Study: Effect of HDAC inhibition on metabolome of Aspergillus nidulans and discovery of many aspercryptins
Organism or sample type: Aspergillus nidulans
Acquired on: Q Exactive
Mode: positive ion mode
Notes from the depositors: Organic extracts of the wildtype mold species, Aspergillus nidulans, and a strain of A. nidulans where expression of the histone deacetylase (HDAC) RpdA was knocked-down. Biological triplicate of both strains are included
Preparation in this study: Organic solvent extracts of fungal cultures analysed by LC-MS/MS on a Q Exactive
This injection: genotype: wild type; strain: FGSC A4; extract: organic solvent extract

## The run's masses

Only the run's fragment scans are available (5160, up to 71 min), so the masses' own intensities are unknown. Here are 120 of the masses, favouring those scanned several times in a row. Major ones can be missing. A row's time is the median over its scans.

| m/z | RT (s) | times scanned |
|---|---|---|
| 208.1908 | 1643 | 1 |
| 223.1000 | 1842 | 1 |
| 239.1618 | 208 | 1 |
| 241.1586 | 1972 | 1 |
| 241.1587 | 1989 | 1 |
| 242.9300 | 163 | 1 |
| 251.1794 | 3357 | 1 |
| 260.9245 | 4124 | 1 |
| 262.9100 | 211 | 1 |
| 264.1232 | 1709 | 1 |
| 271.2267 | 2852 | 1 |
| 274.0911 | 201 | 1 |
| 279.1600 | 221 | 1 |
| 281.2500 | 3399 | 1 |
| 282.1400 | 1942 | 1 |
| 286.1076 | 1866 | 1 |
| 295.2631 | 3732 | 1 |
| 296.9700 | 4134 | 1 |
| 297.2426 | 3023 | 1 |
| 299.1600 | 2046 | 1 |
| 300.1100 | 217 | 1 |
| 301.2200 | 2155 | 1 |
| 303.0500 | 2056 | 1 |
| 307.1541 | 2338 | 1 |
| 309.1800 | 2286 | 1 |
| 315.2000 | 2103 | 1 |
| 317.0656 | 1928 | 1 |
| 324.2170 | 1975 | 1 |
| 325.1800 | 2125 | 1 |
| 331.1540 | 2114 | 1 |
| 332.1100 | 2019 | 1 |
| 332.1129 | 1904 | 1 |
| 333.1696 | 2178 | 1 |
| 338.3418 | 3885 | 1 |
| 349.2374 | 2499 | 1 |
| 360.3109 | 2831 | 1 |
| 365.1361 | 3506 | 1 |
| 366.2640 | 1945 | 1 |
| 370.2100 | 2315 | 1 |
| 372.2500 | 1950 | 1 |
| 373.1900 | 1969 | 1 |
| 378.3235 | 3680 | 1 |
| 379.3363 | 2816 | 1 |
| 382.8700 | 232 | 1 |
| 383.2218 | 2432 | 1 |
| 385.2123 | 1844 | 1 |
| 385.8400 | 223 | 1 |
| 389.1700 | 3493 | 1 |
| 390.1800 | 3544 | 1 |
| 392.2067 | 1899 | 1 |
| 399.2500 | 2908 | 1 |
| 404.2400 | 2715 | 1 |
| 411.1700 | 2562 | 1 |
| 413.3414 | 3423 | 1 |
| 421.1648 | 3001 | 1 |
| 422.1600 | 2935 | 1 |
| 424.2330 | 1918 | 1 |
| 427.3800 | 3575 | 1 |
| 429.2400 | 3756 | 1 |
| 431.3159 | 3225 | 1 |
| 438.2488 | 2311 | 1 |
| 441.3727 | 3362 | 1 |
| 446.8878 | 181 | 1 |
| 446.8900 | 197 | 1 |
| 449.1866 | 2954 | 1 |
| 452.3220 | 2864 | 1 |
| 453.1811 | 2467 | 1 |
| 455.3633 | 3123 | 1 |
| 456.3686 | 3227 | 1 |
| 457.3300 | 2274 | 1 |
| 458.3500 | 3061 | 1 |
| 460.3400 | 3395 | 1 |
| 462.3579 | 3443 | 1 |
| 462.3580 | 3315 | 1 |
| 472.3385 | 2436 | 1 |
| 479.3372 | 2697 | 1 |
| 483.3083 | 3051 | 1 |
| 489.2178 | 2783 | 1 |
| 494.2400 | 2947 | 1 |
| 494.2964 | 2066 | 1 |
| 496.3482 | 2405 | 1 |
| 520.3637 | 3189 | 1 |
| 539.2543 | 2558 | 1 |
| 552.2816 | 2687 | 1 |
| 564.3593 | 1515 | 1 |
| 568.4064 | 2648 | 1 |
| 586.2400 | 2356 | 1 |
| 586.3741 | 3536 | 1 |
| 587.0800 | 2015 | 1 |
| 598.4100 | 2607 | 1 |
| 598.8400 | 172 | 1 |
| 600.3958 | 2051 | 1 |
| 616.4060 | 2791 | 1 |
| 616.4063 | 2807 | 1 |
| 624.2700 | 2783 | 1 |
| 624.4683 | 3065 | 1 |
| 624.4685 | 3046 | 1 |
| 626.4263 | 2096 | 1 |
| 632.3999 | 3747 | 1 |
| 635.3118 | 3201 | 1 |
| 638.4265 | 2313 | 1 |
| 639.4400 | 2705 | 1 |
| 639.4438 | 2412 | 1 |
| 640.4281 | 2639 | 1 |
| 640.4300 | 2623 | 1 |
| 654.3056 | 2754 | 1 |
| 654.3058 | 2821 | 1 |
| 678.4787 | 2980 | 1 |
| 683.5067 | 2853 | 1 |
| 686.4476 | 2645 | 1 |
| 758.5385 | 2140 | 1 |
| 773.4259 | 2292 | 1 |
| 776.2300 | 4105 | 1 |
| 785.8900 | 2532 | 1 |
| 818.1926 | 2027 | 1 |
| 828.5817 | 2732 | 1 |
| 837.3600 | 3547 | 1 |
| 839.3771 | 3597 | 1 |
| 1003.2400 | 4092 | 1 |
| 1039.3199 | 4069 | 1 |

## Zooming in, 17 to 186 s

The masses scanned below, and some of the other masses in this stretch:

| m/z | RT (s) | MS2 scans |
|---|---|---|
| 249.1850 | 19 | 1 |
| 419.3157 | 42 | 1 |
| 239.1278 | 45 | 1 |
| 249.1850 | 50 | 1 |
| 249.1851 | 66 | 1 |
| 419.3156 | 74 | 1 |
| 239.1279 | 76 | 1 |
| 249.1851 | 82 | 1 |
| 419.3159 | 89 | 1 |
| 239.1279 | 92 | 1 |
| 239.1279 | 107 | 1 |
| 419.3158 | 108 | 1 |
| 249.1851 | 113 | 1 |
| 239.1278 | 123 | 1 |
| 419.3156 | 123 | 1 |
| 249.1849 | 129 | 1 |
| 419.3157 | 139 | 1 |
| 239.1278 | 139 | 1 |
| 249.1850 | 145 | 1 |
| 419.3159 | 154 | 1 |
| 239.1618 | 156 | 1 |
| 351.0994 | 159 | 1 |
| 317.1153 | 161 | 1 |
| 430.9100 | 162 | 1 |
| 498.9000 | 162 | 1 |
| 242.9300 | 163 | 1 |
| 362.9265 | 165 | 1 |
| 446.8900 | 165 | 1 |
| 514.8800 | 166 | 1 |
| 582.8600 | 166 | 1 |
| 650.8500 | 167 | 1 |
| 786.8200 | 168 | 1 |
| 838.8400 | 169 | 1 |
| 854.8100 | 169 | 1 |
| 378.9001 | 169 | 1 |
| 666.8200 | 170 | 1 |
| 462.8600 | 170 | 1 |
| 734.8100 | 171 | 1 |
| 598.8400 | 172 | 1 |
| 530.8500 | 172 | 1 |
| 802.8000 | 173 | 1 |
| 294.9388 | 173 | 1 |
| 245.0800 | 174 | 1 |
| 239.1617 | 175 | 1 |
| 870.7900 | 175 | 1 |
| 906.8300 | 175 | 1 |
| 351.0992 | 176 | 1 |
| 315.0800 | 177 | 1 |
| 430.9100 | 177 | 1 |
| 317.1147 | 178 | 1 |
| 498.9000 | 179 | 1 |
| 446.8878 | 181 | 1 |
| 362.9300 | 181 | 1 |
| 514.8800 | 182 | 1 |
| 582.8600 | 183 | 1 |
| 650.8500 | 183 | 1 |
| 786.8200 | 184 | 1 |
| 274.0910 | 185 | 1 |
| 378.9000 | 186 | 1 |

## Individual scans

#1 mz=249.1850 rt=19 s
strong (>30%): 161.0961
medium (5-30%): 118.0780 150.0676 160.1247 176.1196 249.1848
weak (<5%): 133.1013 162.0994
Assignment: Ion formula C16H25O2+; adduct and structure open. Estimated probability 0.98.
Fragment ions: 249.1848 = precursor | 176.1196 = C12H16O+• | 161.0961 = C11H13O+ | 160.1247 = C12H16+• | 150.0676 = C9H10O2+• | 118.0780 = C9H10+•

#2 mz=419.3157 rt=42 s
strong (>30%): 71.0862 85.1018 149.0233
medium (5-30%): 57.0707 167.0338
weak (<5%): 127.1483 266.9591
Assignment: Ion formula C26H43O4+; adduct and structure open. Estimated probability 1.00.
Fragment ions: 167.0338 = C8H7O4+ | 149.0233 = C8H5O3+ | 85.1018 = C6H13+ | 71.0862 = C5H11+ | 57.0707 = C4H9+

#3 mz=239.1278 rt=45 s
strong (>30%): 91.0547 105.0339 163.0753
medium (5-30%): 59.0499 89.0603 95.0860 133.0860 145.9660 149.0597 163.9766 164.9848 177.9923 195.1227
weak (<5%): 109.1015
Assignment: C13H19O4+; most likely C13H18O4 as [M+H]+. No structure assigned. Estimated probability 0.99.
Fragment ions: 163.0753 = C10H11O2+ | 149.0597 = C9H9O2+ | 133.0860 = C6H13O3+ | 105.0339 = C7H5O+ | 95.0860 = C7H11+ | 91.0547 = C7H7+ | 89.0603 = C4H9O2+ | 59.0499 = C3H7O+

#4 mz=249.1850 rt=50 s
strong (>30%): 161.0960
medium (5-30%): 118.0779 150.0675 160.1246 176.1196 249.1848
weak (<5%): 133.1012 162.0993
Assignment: Ion formula C16H25O2+; adduct and structure open. Estimated probability 0.98.
Fragment ions: 249.1848 = precursor | 176.1196 = C12H16O+• | 161.0960 = C11H13O+ | 160.1246 = C12H16+• | 150.0675 = C9H10O2+• | 118.0779 = C9H10+•

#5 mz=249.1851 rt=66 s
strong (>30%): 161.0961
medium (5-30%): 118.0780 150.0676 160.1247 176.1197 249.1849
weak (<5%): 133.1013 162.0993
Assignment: Ion formula C16H25O2+; adduct and structure open. Estimated probability 0.98.
Fragment ions: 249.1849 = precursor | 176.1197 = C12H16O+• | 161.0961 = C11H13O+ | 160.1247 = C12H16+• | 150.0676 = C9H10O2+• | 118.0780 = C9H10+•

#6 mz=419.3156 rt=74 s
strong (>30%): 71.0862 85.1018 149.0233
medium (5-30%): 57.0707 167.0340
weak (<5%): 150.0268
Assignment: Ion formula C26H43O4+; adduct and structure open. Estimated probability 1.00. Class: Benzene and substituted derivatives.
Fragment ions: 167.0340 = C8H7O4+ | 149.0233 = C8H5O3+ | 85.1018 = C6H13+ | 71.0862 = C5H11+ | 57.0707 = C4H9+

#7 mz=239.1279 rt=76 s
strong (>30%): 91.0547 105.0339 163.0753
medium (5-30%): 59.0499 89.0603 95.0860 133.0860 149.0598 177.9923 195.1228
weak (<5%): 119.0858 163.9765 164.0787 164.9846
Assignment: C13H19O4+; most likely C13H18O4 as [M+H]+. No structure assigned. Estimated probability 0.99. Class: Benzene and substituted derivatives.
Fragment ions: 163.0753 = C10H11O2+ | 149.0598 = C9H9O2+ | 133.0860 = C6H13O3+ | 105.0339 = C7H5O+ | 95.0860 = C7H11+ | 91.0547 = C7H7+ | 89.0603 = C4H9O2+ | 59.0499 = C3H7O+

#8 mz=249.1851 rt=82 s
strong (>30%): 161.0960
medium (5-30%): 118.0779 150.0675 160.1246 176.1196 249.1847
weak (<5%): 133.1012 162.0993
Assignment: Ion formula C16H25O2+; adduct and structure open. Estimated probability 0.98.
Fragment ions: 249.1847 = precursor | 176.1196 = C12H16O+• | 161.0960 = C11H13O+ | 160.1246 = C12H16+• | 150.0675 = C9H10O2+• | 118.0779 = C9H10+•

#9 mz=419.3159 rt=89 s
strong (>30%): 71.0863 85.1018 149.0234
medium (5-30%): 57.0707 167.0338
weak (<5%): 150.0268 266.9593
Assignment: Ion formula C26H43O4+; adduct and structure open. Estimated probability 1.00. Class: Benzene and substituted derivatives.
Fragment ions: 167.0338 = C8H7O4+ | 149.0234 = C8H5O3+ | 85.1018 = C6H13+ | 71.0863 = C5H11+ | 57.0707 = C4H9+

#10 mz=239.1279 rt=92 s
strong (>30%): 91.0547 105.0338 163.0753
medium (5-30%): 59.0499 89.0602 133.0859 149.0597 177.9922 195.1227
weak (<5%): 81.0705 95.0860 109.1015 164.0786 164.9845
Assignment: C13H19O4+; most likely C13H18O4 as [M+H]+. No structure assigned. Estimated probability 1.00. Class: Benzene and substituted derivatives.
Fragment ions: 163.0753 = C10H11O2+ | 149.0597 = C9H9O2+ | 133.0859 = C6H13O3+ | 105.0338 = C7H5O+ | 95.0860 = C7H11+ | 91.0547 = C7H7+ | 89.0602 = C4H9O2+ | 59.0499 = C3H7O+

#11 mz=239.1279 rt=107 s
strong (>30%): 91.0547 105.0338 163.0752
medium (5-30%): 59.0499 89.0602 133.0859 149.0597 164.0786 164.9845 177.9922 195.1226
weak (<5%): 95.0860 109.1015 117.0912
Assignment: C13H19O4+; most likely C13H18O4 as [M+H]+. No structure assigned. Estimated probability 1.00.
Fragment ions: 163.0752 = C10H11O2+ | 149.0597 = C9H9O2+ | 133.0859 = C6H13O3+ | 105.0338 = C7H5O+ | 95.0860 = C7H11+ | 91.0547 = C7H7+ | 89.0602 = C4H9O2+ | 59.0499 = C3H7O+

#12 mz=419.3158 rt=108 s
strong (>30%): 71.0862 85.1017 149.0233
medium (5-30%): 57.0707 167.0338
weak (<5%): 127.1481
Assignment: Ion formula C26H43O4+; adduct and structure open. Estimated probability 1.00.
Fragment ions: 167.0338 = C8H7O4+ | 149.0233 = C8H5O3+ | 85.1017 = C6H13+ | 71.0862 = C5H11+ | 57.0707 = C4H9+

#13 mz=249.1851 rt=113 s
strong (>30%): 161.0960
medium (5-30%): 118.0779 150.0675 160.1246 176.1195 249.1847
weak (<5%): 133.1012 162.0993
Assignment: Ion formula C16H25O2+; adduct and structure open. Estimated probability 0.98.
Fragment ions: 249.1847 = precursor | 176.1195 = C12H16O+• | 161.0960 = C11H13O+ | 160.1246 = C12H16+• | 150.0675 = C9H10O2+• | 118.0779 = C9H10+•

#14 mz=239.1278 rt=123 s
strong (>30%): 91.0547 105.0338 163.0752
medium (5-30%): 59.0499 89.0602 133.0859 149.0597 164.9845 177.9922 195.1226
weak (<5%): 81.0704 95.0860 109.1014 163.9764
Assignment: C13H19O4+; most likely C13H18O4 as [M+H]+. No structure assigned. Estimated probability 1.00. Class: Benzene and substituted derivatives.
Fragment ions: 163.0752 = C10H11O2+ | 149.0597 = C9H9O2+ | 133.0859 = C6H13O3+ | 105.0338 = C7H5O+ | 95.0860 = C7H11+ | 91.0547 = C7H7+ | 89.0602 = C4H9O2+ | 81.0704 = C6H9+ | 59.0499 = C3H7O+

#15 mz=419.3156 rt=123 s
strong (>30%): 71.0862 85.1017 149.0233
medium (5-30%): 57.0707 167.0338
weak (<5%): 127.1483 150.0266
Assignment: Ion formula C26H43O4+; adduct and structure open. Estimated probability 1.00.
Fragment ions: 167.0338 = C8H7O4+ | 149.0233 = C8H5O3+ | 85.1017 = C6H13+ | 71.0862 = C5H11+ | 57.0707 = C4H9+

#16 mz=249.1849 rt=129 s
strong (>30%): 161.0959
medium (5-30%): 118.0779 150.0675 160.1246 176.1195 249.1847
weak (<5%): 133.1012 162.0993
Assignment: Ion formula C16H25O2+; adduct and structure open. Estimated probability 0.98.
Fragment ions: 249.1847 = precursor | 176.1195 = C12H16O+• | 161.0959 = C11H13O+ | 160.1246 = C12H16+• | 150.0675 = C9H10O2+• | 133.1012 = C10H13+ | 118.0779 = C9H10+•

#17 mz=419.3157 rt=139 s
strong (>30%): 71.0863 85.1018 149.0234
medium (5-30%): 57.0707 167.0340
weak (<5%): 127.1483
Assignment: Ion formula C26H43O4+; adduct and structure open. Estimated probability 1.00.
Fragment ions: 167.0340 = C8H7O4+ | 149.0234 = C8H5O3+ | 85.1018 = C6H13+ | 71.0863 = C5H11+ | 57.0707 = C4H9+

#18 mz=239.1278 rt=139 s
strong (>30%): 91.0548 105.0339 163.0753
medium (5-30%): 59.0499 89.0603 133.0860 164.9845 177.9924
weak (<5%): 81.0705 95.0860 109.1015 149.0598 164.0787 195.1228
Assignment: C13H19O4+; most likely C13H18O4 as [M+H]+. No structure assigned. Estimated probability 1.00.
Fragment ions: 163.0753 = C10H11O2+ | 149.0598 = C9H9O2+ | 133.0860 = C6H13O3+ | 109.1015 = C8H13+ | 105.0339 = C7H5O+ | 95.0860 = C7H11+ | 91.0548 = C7H7+ | 89.0603 = C4H9O2+ | 59.0499 = C3H7O+

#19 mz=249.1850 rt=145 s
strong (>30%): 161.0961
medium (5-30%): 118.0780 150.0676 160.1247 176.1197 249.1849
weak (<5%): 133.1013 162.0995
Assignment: Ion formula C16H25O2+; adduct and structure open. Estimated probability 0.98.
Fragment ions: 249.1849 = precursor | 176.1197 = C12H16O+• | 161.0961 = C11H13O+ | 160.1247 = C12H16+• | 150.0676 = C9H10O2+• | 133.1013 = C10H13+ | 118.0780 = C9H10+•

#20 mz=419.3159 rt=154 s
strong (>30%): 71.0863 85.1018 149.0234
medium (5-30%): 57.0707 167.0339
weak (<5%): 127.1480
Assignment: Ion formula C26H43O4+; adduct and structure open. Estimated probability 1.00.
Fragment ions: 167.0339 = C8H7O4+ | 149.0234 = C8H5O3+ | 85.1018 = C6H13+ | 71.0863 = C5H11+ | 57.0707 = C4H9+

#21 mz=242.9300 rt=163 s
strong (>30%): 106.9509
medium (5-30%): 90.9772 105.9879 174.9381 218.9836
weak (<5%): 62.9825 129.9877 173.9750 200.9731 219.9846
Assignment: Likely inorganic or metal-containing ion. Estimated probability 0.80.

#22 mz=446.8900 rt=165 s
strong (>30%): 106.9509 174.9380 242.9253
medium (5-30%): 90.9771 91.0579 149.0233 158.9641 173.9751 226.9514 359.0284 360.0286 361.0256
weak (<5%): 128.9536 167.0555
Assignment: Likely inorganic or metal-containing ion. Estimated probability 0.80.

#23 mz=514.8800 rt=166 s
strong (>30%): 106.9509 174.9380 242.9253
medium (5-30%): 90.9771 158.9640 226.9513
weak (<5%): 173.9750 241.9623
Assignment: Likely inorganic or metal-containing ion. Estimated probability 0.80.

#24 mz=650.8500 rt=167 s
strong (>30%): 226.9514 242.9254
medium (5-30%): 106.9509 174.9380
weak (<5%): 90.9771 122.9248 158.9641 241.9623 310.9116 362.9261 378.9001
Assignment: Likely inorganic or metal-containing ion. Estimated probability 0.80.

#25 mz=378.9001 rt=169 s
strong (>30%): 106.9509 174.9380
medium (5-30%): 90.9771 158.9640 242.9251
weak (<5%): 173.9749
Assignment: Likely inorganic or metal-containing ion. Estimated probability 0.80.

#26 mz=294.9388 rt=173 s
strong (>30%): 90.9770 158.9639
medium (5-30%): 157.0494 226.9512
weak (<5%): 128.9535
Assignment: Likely salt cluster ion. Estimated probability 0.80.

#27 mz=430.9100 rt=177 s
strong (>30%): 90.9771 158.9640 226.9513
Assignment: Likely salt cluster ion. Estimated probability 0.80.

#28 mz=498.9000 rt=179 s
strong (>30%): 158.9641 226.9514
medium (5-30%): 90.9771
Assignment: Likely salt cluster ion. Estimated probability 0.80.

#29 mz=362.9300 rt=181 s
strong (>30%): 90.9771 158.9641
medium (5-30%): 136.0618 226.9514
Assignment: Likely salt cluster ion. Estimated probability 0.97.

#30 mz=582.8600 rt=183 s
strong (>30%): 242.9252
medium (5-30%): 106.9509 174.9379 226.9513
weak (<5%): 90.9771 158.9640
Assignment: Likely inorganic or metal-containing ion. Estimated probability 0.80.

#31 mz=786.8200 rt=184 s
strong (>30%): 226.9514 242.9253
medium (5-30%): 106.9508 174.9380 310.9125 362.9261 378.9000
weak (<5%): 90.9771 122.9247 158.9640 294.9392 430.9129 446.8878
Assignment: Probably not a sample metabolite as such: salt cluster ion, C11H7O18F6Na9K+. Estimated probability 0.91.

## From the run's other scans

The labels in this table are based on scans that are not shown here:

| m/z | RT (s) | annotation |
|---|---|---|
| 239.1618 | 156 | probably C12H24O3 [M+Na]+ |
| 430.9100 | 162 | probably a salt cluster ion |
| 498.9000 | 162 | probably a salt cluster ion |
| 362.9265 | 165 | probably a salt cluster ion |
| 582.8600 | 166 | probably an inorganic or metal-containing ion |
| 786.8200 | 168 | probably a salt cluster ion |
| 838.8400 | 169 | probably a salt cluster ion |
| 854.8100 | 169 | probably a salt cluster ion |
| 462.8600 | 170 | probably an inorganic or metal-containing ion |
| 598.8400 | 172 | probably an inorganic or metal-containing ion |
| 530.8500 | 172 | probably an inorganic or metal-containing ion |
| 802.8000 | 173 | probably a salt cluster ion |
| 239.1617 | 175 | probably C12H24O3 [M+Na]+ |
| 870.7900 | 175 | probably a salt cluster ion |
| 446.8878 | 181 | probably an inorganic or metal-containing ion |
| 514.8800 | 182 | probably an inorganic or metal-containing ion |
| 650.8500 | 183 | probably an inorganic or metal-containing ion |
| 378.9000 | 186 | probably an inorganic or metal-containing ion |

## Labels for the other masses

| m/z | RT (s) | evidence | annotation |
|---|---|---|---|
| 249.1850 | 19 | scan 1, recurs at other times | C16H25O2+ (perhaps background, or a peak's tail) |
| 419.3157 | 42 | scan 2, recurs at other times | C26H43O4+ (perhaps background, or a peak's tail) |
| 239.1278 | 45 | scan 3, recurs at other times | probably C13H18O4 [M+H]+ (perhaps background, or a peak's tail) |
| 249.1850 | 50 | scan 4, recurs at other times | C16H25O2+ (perhaps background, or a peak's tail) |
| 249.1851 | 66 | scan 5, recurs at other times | C16H25O2+ (perhaps background, or a peak's tail) |
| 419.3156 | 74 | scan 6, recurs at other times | C26H43O4+ (perhaps background, or a peak's tail) |
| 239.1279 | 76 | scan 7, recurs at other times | probably C13H18O4 [M+H]+ (perhaps background, or a peak's tail) |
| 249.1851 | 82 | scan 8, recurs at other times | C16H25O2+ (perhaps background, or a peak's tail) |
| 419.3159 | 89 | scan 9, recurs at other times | C26H43O4+ (perhaps background, or a peak's tail) |
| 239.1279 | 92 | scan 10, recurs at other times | probably C13H18O4 [M+H]+ (perhaps background, or a peak's tail) |
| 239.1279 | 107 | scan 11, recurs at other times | probably C13H18O4 [M+H]+ (perhaps background, or a peak's tail) |
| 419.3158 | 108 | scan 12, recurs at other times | C26H43O4+ (perhaps background, or a peak's tail) |
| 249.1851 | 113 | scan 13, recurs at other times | C16H25O2+ (perhaps background, or a peak's tail) |
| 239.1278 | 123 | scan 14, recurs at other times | probably C13H18O4 [M+H]+ (perhaps background, or a peak's tail) |
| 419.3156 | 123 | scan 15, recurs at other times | C26H43O4+ (perhaps background, or a peak's tail) |
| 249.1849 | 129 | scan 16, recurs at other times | C16H25O2+ (perhaps background, or a peak's tail) |
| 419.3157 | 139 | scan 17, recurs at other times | C26H43O4+ (perhaps background, or a peak's tail) |
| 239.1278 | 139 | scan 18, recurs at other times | probably C13H18O4 [M+H]+ (perhaps background, or a peak's tail) |
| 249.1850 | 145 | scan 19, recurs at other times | C16H25O2+ (perhaps background, or a peak's tail) |
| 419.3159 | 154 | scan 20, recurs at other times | C26H43O4+ (perhaps background, or a peak's tail) |
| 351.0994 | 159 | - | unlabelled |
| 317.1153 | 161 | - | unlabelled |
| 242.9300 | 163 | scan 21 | probably an inorganic or metal-containing ion |
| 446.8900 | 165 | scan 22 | probably an inorganic or metal-containing ion |
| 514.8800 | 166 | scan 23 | probably an inorganic or metal-containing ion |
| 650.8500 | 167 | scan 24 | probably an inorganic or metal-containing ion |
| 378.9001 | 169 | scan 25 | probably an inorganic or metal-containing ion |
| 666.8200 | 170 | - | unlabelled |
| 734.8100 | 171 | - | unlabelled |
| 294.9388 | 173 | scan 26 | probably a salt cluster ion |
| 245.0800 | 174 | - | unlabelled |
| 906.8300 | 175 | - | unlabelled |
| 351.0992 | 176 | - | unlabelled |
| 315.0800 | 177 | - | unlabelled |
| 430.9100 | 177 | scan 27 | probably a salt cluster ion |
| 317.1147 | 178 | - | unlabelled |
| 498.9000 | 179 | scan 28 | probably a salt cluster ion |
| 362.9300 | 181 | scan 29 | probably a salt cluster ion |
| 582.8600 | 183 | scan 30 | probably an inorganic or metal-containing ion |
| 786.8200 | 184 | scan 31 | probably a salt cluster ion |
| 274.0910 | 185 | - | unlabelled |